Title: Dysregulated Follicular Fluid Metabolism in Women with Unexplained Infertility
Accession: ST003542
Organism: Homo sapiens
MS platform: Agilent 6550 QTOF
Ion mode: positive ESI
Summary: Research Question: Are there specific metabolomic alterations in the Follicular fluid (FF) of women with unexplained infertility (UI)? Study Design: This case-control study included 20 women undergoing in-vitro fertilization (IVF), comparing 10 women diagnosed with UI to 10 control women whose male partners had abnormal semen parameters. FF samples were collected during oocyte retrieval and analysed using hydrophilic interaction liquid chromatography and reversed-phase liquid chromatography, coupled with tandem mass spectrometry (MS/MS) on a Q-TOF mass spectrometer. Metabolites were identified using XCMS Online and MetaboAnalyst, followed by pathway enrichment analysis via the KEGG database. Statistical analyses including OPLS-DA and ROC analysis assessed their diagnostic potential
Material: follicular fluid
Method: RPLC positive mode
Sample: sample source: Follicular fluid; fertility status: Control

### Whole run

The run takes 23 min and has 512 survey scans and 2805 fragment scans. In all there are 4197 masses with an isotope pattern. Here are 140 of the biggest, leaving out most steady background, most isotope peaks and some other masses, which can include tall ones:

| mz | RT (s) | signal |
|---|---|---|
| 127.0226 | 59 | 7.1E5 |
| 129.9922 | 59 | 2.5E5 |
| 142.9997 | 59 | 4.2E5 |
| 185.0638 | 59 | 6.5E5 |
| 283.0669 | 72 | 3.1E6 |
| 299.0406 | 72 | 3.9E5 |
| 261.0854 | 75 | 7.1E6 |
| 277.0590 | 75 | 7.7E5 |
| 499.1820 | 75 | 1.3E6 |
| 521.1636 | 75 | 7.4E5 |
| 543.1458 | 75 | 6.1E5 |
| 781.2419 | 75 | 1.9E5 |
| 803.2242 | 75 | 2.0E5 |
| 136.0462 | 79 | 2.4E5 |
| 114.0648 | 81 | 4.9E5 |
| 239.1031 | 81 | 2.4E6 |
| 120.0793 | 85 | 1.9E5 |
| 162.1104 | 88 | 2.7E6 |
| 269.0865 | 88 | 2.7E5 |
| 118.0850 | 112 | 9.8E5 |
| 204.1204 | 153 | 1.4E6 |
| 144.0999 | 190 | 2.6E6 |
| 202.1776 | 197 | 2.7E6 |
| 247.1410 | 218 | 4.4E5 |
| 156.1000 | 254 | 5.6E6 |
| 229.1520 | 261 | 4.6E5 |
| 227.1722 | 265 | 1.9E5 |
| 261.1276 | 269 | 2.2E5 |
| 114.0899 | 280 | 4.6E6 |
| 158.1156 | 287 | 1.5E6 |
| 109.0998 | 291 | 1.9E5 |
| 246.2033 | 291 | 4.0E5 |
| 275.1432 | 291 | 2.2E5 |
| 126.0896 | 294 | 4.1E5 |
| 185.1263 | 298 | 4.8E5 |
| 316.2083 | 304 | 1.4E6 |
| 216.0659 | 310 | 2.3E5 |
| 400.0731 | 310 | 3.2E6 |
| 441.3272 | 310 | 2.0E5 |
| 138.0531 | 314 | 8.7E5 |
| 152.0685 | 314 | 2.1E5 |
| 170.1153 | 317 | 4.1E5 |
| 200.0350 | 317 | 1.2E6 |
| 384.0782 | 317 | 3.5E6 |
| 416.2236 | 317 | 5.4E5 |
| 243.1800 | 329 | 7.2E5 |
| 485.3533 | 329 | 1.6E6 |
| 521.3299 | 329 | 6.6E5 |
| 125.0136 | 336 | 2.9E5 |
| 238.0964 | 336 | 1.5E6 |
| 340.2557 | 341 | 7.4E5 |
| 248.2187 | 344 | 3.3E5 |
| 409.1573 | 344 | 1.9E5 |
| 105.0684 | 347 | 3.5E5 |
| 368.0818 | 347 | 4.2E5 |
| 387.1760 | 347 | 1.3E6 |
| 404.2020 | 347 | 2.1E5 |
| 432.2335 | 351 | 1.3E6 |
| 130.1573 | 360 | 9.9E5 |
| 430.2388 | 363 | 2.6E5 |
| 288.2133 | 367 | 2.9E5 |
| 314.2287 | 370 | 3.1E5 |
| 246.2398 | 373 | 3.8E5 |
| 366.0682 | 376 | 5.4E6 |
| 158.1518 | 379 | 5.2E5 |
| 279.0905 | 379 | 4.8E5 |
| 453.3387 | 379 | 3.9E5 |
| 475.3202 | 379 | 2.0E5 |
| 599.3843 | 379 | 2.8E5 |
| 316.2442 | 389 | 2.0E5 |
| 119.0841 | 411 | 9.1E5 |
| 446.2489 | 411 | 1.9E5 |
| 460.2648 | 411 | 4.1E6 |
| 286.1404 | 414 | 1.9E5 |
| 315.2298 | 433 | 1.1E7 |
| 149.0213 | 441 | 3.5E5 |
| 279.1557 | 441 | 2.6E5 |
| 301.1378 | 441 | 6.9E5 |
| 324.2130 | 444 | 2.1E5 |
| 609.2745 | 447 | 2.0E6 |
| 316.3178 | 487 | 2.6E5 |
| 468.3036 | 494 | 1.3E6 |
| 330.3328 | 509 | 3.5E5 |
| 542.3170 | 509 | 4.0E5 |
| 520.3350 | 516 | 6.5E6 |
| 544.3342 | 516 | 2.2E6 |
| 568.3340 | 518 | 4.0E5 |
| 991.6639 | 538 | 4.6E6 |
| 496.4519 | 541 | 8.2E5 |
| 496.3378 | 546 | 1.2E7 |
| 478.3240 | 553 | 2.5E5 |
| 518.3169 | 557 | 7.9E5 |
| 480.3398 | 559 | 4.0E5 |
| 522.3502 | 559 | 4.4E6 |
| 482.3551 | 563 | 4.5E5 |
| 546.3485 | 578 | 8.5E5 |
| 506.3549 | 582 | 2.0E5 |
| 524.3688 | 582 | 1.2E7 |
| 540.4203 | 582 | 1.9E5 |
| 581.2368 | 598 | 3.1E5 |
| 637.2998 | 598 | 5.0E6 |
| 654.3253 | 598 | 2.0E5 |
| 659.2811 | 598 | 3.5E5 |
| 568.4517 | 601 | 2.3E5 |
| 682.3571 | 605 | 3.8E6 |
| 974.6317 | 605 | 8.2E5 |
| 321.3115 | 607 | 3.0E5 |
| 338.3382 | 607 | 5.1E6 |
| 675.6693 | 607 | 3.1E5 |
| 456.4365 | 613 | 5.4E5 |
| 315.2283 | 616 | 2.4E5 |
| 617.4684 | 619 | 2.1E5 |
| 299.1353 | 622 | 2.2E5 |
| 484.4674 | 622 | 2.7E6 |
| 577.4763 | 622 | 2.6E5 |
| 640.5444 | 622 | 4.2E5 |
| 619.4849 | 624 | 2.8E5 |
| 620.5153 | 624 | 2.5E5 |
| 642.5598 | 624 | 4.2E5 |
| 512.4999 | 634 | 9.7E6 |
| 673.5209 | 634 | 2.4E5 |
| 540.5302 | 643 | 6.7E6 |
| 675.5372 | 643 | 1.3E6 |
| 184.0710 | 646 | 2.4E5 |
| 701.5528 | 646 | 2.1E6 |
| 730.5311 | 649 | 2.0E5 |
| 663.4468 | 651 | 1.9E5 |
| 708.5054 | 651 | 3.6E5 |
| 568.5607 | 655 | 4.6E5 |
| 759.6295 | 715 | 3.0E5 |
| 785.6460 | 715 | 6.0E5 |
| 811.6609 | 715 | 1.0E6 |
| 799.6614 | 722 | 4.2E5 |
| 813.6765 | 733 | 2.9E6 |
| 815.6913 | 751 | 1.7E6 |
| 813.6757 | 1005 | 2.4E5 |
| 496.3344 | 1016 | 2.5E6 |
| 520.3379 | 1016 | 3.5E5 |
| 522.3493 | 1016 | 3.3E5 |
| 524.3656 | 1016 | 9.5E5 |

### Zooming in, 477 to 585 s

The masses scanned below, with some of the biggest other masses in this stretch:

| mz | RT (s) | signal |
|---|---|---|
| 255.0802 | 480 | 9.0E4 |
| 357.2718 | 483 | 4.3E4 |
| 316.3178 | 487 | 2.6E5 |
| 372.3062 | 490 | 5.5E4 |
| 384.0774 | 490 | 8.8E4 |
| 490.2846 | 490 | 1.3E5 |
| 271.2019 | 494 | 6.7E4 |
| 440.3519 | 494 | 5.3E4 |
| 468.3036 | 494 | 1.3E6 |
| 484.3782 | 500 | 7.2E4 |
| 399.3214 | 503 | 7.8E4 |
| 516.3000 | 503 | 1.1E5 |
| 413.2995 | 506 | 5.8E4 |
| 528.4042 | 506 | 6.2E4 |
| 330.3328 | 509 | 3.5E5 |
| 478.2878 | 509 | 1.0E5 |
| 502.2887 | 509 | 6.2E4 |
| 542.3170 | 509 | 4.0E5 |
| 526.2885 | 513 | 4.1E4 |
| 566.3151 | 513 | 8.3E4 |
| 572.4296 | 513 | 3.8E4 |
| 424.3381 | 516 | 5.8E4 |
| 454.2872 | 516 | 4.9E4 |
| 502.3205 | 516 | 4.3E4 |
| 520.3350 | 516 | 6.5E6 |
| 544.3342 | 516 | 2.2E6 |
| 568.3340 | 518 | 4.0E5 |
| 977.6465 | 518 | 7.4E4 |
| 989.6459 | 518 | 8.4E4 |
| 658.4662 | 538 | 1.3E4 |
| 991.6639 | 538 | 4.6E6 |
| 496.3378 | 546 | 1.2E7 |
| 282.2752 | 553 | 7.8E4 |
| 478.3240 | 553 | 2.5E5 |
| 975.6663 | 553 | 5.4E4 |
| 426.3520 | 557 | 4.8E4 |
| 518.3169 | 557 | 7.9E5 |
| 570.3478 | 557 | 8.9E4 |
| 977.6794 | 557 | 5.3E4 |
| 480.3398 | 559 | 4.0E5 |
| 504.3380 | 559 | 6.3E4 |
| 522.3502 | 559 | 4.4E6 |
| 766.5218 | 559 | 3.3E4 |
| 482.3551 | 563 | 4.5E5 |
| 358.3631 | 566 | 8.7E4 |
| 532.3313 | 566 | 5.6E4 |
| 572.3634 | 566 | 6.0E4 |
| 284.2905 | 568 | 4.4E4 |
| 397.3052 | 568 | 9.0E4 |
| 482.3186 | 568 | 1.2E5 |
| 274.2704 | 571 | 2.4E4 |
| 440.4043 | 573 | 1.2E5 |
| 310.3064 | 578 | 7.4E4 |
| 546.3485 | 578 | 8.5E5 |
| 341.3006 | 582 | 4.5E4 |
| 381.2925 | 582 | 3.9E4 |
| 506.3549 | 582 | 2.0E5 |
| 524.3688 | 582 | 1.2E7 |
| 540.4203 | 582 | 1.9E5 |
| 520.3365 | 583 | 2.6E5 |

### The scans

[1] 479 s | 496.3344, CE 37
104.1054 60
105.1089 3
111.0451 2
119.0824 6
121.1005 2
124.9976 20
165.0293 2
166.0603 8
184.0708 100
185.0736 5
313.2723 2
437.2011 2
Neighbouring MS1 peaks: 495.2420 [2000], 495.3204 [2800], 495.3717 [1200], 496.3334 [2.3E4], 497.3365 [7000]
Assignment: [M+H]+ of LPC 16:0, C24H50NO7P (rule-based lipid annotation).
Peaks:
- 104.1054 C5H14NO+
- 184.0708 C5H15NO4P+

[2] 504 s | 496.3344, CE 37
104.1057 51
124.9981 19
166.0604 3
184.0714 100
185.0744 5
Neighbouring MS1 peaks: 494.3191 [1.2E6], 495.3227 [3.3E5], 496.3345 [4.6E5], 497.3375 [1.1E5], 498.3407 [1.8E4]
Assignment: Fragments are those of a lysophosphatidylcholine. Mass fits LPC 16:0, C24H50NO7P, as [M+H]+.
Peaks:
- 104.1057 C5H14NO+
- 124.9981 C2H6O4P+
- 184.0714 C5H15NO4P+

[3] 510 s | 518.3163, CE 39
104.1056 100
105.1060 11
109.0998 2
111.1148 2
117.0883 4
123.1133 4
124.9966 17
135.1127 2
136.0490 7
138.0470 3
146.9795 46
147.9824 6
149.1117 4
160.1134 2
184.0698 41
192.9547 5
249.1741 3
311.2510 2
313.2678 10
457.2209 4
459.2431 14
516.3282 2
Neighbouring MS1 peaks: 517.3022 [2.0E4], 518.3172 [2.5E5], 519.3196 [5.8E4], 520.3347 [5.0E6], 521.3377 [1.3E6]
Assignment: [M+Na]+ of LPC 16:0, C24H50NO7P.
Peaks:
- 104.1056 C5H14NO+
- 459.2431 C21H41NaO7P+ loss of C3H9N

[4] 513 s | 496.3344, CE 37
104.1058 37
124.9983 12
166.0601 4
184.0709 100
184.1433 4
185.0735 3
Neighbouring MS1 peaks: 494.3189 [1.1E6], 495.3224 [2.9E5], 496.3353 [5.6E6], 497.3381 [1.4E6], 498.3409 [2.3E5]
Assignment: Level 3: LPC 16:0 | C24H50NO7P | [M+H]+. Branching and the place of the chain on the backbone are not determined.
Peaks:
- 104.1058 C5H14NO+
- 124.9983 C2H6O4P+
- 184.0709 C5H15NO4P+

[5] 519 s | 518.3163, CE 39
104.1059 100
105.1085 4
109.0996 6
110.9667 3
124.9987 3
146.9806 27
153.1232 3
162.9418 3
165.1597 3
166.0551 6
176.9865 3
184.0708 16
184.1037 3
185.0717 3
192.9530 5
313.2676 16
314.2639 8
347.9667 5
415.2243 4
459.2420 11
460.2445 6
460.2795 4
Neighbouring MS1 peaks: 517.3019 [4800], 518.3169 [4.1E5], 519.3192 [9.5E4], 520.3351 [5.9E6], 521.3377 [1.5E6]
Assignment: [M+Na]+ of LPC 16:0, C24H50NO7P.
Peaks:
- 104.1059 C5H14NO+
- 109.0996 C8H13+
- 146.9806 C2H5NaO4P+
- 459.2420 C21H41NaO7P+ loss of C3H9N

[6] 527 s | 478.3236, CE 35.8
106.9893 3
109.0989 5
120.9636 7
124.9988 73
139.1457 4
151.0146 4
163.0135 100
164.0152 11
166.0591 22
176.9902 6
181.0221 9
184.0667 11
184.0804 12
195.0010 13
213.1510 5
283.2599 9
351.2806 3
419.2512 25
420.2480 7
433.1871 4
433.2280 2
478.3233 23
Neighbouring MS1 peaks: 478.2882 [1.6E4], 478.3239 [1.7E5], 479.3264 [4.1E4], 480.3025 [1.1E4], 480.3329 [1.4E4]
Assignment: The ion is C24H49NO6P+.
Peaks:
- 124.9988 C2H6O4P+
- 151.0146 C4H8O4P+
- 163.0135 C5H8O4P+
- 283.2599 C18H35O2+
- 419.2512 C21H40O6P+ loss of C3H9N
- 420.2480 C20H39NO6P+ loss of C4H10
- 478.3233 precursor

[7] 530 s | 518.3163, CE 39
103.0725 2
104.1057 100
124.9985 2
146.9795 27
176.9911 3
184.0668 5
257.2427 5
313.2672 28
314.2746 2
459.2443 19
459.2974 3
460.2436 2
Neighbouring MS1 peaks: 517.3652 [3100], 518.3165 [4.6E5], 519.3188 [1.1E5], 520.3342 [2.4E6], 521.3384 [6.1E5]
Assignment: [M+Na]+ of LPC 16:0, C24H50NO7P.
Peaks:
- 104.1057 C5H14NO+
- 459.2443 C21H41NaO7P+ loss of C3H9N

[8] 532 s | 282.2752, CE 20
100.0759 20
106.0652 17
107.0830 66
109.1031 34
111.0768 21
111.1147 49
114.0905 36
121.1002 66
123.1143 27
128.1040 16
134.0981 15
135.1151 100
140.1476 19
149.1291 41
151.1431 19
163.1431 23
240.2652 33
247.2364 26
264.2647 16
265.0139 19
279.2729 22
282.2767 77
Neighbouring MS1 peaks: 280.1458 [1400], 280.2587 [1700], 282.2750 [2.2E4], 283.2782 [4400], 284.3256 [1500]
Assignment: Ion formula probably C18H36NO+. This scan alone may not settle the call.

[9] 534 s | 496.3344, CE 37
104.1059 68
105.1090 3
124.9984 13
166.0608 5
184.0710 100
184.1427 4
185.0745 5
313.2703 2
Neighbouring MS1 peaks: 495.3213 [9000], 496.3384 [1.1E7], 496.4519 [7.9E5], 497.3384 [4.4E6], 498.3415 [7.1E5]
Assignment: lysophosphatidylcholine; LPC 16:0; C24H50NO7P; [M+H]+.
Peaks:
- 104.1059 C5H14NO+
- 124.9984 C2H6O4P+
- 166.0608 C5H13NO3P+
- 184.0710 C5H15NO4P+

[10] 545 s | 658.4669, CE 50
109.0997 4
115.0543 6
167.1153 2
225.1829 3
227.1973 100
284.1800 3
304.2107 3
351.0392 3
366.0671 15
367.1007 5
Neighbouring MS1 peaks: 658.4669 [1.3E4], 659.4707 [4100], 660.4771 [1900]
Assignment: The ion is C32H68NO12+. This scan alone may not settle the call. Much of the strong signal is not assigned to this ion.

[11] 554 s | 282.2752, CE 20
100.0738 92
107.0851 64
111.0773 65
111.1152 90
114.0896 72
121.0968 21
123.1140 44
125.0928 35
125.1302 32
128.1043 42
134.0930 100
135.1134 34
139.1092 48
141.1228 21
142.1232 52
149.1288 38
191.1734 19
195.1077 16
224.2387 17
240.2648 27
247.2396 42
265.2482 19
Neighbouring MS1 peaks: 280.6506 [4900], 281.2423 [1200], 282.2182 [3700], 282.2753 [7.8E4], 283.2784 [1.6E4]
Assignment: The ion is C18H36NO+. This scan alone may not settle the call. Much of the strong signal is not assigned to this ion.

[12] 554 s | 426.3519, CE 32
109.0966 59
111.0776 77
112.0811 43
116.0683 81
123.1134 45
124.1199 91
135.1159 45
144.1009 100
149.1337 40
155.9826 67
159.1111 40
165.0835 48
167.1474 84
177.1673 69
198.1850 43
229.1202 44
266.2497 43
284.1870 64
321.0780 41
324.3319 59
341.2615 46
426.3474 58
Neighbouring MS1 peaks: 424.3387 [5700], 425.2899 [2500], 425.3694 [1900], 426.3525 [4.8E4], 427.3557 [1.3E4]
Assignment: Fragments with one fitting formula: 144.1009 C7H14NO2+, 135.1159 C10H15+.

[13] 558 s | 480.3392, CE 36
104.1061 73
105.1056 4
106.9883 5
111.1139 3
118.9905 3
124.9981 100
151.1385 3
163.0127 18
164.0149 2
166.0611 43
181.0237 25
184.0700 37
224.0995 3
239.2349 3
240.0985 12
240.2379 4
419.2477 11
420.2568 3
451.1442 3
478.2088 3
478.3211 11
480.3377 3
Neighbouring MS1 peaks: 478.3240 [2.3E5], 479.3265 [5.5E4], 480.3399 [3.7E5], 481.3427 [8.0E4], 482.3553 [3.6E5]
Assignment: Likely formula C24H50NO6P ([M+H]+, ion C24H51NO6P+).
Peaks:
- 104.1061 C5H14NO+
- 106.9883 C2H4O3P+
- 124.9981 C2H6O4P+
- 166.0611 C5H13NO3P+
- 181.0237 C5H10O5P+
- 480.3377 precursor

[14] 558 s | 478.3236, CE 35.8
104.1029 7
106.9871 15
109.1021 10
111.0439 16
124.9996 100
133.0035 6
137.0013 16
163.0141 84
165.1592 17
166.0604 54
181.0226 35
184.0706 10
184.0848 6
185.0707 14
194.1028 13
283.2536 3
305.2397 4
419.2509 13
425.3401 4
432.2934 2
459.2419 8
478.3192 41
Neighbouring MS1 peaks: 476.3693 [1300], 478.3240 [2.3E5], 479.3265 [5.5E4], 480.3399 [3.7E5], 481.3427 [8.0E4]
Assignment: The ion is C24H49NO6P+.
Peaks:
- 111.0439 C6H7O2+
- 124.9996 C2H6O4P+
- 133.0035 C4H6O3P+
- 163.0141 C5H8O4P+
- 166.0604 C5H13NO3P+
- 419.2509 C21H40O6P+ loss of C3H9N

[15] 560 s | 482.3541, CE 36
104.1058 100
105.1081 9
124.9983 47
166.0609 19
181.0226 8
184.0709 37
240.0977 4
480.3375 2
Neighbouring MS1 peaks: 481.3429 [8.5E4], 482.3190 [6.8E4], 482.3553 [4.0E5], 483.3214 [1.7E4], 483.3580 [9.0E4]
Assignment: Probably LPC O-16:0, C24H52NO6P, as [M+H]+.
Peaks:
- 104.1058 C5H14NO+
- 124.9983 C2H6O4P+
- 166.0609 C5H13NO3P+
- 184.0709 C5H15NO4P+

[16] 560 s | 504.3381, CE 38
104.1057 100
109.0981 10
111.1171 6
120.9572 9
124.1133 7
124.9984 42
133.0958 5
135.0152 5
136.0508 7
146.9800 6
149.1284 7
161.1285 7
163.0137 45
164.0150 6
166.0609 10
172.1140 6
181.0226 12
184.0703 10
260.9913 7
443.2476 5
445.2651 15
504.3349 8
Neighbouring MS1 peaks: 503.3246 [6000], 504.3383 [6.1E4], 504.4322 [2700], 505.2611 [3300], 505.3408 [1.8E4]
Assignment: Comes out with scan 15, and the two masses fit one molecule, C24H52NO6P, as [M+H]+ there and [M+Na]+ here. From this scan alone: A weak lead: LPC 18:1, C26H52NO7P, [M+H-H2O]+. Another ion of the same compound would help confirm this.
Peaks:
- 104.1057 C5H14NO+
- 124.9984 C2H6O4P+
- 163.0137 C5H8O4P+
- 166.0609 C5H13NO3P+
- 445.2651 C23H42O6P+ loss of C3H9N
- 504.3349 precursor

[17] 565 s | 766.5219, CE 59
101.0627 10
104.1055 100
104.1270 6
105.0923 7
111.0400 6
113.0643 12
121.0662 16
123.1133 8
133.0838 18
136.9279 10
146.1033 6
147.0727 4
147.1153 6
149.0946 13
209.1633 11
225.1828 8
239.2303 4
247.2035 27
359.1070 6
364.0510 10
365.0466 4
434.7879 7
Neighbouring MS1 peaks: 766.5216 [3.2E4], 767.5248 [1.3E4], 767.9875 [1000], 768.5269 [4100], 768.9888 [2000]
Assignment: Fragments with one fitting formula: 147.1153 C11H15+, 104.1055 C5H14NO+. Commonly read as 104.1055 (choline), though other structures fit.

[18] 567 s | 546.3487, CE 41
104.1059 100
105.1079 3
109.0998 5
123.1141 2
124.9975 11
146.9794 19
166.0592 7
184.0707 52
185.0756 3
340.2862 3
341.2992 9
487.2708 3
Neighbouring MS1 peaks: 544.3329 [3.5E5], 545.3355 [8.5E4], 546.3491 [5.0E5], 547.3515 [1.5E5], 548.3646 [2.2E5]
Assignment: Ion formula probably C26H54NNaO7P+.
Peaks:
- 104.1059 C5H14NO+
- 109.0998 C8H13+

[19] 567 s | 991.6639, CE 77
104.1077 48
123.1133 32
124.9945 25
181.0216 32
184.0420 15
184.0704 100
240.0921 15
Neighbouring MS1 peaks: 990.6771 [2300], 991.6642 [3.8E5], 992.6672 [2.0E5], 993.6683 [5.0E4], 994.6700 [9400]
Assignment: Ion formula probably C48H101N2O14P2+.

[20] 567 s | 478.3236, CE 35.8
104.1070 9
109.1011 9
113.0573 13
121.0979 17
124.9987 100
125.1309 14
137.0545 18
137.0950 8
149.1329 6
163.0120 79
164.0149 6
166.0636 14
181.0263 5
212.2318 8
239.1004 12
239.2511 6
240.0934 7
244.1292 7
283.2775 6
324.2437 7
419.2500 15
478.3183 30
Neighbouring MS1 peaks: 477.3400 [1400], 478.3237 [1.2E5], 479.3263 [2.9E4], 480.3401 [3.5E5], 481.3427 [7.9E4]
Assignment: Ion formula probably C24H49NO6P+. Another ion of the same compound would help confirm this.
Peaks:
- 104.1070 C5H14NO+
- 109.1011 C8H13+
- 124.9987 C2H6O4P+
- 125.1309 C9H17+
- 137.0950 C9H13O+
- 166.0636 C12H8N+
- 244.1292 C8H23NO5P+
- 419.2500 C21H40O6P+ loss of C3H9N

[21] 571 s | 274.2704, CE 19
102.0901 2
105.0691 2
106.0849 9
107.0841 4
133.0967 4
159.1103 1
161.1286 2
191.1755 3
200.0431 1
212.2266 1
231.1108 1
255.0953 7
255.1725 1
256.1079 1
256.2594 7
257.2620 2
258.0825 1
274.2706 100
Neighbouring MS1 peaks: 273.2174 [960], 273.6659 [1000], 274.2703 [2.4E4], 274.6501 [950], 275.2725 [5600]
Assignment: Ion formula probably C16H36NO2+. This spectrum alone may not be enough to confirm it.

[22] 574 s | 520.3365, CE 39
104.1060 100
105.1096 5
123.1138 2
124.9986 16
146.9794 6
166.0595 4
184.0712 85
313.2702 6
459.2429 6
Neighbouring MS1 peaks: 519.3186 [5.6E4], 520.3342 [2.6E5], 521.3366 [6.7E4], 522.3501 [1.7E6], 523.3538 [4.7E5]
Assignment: Likely formula C26H50NO7P ([M+H]+, ion C26H51NO7P+).
Peaks:
- 104.1060 C5H14NO+
- 124.9986 C2H6O4P+
- 184.0712 C5H15NO4P+
- 313.2702 C19H37O3+

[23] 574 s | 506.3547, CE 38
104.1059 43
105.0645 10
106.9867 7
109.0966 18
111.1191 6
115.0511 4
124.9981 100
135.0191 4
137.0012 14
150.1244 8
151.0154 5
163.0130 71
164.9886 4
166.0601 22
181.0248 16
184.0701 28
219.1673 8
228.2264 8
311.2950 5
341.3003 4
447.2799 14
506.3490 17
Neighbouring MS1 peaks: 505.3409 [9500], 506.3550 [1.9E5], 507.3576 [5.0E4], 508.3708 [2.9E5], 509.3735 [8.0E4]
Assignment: Ion formula probably C26H53NO6P+. This scan alone may not settle the call.
Peaks:
- 104.1059 C5H14NO+
- 124.9981 C2H6O4P+
- 135.0191 C4H8O3P+
- 181.0248 C5H10O5P+

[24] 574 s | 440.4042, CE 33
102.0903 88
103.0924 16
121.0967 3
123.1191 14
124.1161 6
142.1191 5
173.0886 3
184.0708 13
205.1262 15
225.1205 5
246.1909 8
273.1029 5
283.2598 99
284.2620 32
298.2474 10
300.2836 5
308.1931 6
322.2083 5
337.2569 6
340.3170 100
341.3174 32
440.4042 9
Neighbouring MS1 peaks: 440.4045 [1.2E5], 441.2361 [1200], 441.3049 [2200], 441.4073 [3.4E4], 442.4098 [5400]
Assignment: Ranked ion formulas (unconfirmed): C27H54NO3+, score 0.44.

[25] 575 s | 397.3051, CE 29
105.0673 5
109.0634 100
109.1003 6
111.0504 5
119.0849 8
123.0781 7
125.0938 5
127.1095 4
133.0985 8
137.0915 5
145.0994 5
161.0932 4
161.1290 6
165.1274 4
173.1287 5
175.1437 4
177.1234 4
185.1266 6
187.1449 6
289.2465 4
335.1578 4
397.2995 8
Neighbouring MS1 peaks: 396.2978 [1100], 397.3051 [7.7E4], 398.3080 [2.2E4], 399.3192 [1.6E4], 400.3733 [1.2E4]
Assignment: Ion formula probably C27H41O2+. This scan alone may not settle the call.
Peaks:
- 109.0634 C7H9O+
- 109.1003 C8H13+
- 119.0849 C9H11+
- 145.0994 C11H13+

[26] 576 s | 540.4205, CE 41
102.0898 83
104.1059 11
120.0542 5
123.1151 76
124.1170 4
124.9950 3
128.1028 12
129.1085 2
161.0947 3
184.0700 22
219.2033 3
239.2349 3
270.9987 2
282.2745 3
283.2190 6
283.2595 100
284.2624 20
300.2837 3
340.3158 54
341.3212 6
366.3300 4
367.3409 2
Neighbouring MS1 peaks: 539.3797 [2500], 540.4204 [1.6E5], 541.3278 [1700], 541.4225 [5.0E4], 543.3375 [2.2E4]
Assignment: Fragments with one fitting formula: 123.1151 C9H15+, 104.1059 C5H14NO+.

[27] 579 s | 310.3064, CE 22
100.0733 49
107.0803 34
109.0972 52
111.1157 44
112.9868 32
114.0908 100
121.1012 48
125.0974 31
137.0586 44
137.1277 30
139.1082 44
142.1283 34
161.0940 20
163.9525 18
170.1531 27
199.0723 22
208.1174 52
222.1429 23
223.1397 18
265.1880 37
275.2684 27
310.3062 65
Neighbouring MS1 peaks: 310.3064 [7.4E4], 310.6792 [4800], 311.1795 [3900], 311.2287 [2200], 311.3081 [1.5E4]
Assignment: Ion formula probably C20H40NO+. This scan alone may not settle the call. Much of the strong signal is not assigned to this ion.

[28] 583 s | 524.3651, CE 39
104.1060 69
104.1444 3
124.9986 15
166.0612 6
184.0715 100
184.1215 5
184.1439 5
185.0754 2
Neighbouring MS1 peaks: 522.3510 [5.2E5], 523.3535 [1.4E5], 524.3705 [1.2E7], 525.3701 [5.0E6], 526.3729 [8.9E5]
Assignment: Level 3: LPC 18:0 | C26H54NO7P | [M+H]+.
Peaks:
- 104.1060 C5H14NO+
- 124.9986 C2H6O4P+
- 166.0612 C5H13NO3P+
- 184.0715 C5H15NO4P+

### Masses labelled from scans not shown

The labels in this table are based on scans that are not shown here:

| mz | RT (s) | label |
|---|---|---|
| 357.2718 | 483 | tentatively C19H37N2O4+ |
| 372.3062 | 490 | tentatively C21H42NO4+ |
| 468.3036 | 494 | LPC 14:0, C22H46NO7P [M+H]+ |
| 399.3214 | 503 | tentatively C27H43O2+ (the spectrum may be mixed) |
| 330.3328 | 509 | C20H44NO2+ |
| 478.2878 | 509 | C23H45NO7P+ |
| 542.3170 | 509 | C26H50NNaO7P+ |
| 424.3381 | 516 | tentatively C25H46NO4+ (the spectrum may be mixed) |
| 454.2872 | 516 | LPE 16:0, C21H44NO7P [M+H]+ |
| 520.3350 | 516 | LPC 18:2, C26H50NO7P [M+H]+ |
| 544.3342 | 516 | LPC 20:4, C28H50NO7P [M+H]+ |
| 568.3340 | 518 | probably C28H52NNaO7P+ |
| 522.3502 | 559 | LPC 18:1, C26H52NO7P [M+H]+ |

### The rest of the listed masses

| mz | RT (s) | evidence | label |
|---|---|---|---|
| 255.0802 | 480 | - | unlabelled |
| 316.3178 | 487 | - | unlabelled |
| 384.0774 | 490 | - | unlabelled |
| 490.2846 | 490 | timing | probably [M+Na]+ of the molecule that gives 468.3036 (LPC 14:0) |
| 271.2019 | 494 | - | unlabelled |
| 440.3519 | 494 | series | likely an ethoxylated polymer, in a series with steps of C2H4O |
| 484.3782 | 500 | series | likely an ethoxylated polymer, in a series with steps of C2H4O |
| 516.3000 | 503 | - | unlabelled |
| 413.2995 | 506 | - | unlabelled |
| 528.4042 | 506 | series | likely an ethoxylated polymer, in a series with steps of C2H4O |
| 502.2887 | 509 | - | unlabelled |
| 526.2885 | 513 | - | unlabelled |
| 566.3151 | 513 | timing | probably [M+Na]+ of the molecule that gives 544.3342 (LPC 20:4) |
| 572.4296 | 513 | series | likely an ethoxylated polymer, in a series with steps of C2H4O |
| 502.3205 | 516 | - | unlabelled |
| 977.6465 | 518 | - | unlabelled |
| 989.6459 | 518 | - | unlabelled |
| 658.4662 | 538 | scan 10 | probably C32H68NO12+ (the spectrum may be mixed) |
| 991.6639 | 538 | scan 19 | tentatively C48H101N2O14P2+ |
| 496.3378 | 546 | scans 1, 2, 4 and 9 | LPC 16:0, C24H50NO7P [M+H]+ |
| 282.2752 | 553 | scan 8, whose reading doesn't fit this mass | unlabelled |
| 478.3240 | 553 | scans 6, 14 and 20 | C24H49NO6P+ |
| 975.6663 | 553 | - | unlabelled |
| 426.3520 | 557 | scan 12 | unlabelled |
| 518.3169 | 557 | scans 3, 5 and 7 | LPC 16:0, C24H50NO7P [M+Na]+ |
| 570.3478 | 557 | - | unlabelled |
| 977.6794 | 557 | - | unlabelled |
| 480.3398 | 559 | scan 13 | probably C24H50NO6P [M+H]+ |
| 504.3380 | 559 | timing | probably [M+Na]+ of the molecule that gives 482.3551 (likely LPC O-16:0) |
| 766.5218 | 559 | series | likely an ethoxylated polymer, in a series with steps of C2H4O |
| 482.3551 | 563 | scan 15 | likely LPC O-16:0, C24H52NO6P [M+H]+ |
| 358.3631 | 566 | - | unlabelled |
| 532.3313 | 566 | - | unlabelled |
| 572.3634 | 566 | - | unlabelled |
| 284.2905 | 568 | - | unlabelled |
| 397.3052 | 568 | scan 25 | tentatively C27H41O2+ |
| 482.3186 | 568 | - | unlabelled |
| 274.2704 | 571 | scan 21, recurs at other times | tentatively C16H36NO2+ (perhaps background, or a peak's tail) |
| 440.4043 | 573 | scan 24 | unlabelled |
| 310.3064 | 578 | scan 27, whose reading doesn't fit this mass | unlabelled |
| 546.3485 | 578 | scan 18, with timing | probably [M+Na]+ of the molecule that gives 524.3688 (LPC 18:0) |
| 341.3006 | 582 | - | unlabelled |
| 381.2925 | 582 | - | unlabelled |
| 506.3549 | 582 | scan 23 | tentatively C26H53NO6P+ |
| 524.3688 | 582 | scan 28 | LPC 18:0, C26H54NO7P [M+H]+ |
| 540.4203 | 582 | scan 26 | unlabelled |
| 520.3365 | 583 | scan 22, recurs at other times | probably C26H50NO7P [M+H]+ (perhaps background, or a peak's tail) |

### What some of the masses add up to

- At 494 s, 2 masses probably come from one molecule, LPC 14:0 (C22H46NO7P): 468.3036 [M+H]+ and 490.2846 [M+Na]+.
- At 516 s, 2 masses probably come from one molecule, LPC 20:4 (C28H50NO7P): 544.3342 [M+H]+ and 566.3151 [M+Na]+.
- At 563 s, 2 masses probably come from one molecule, likely LPC O-16:0 (C24H52NO6P): 482.3551 [M+H]+ and 504.3380 [M+Na]+.
- At 582 s, 2 masses probably come from one molecule, LPC 18:0 (C26H54NO7P): 524.3688 [M+H]+ and 546.3485 [M+Na]+.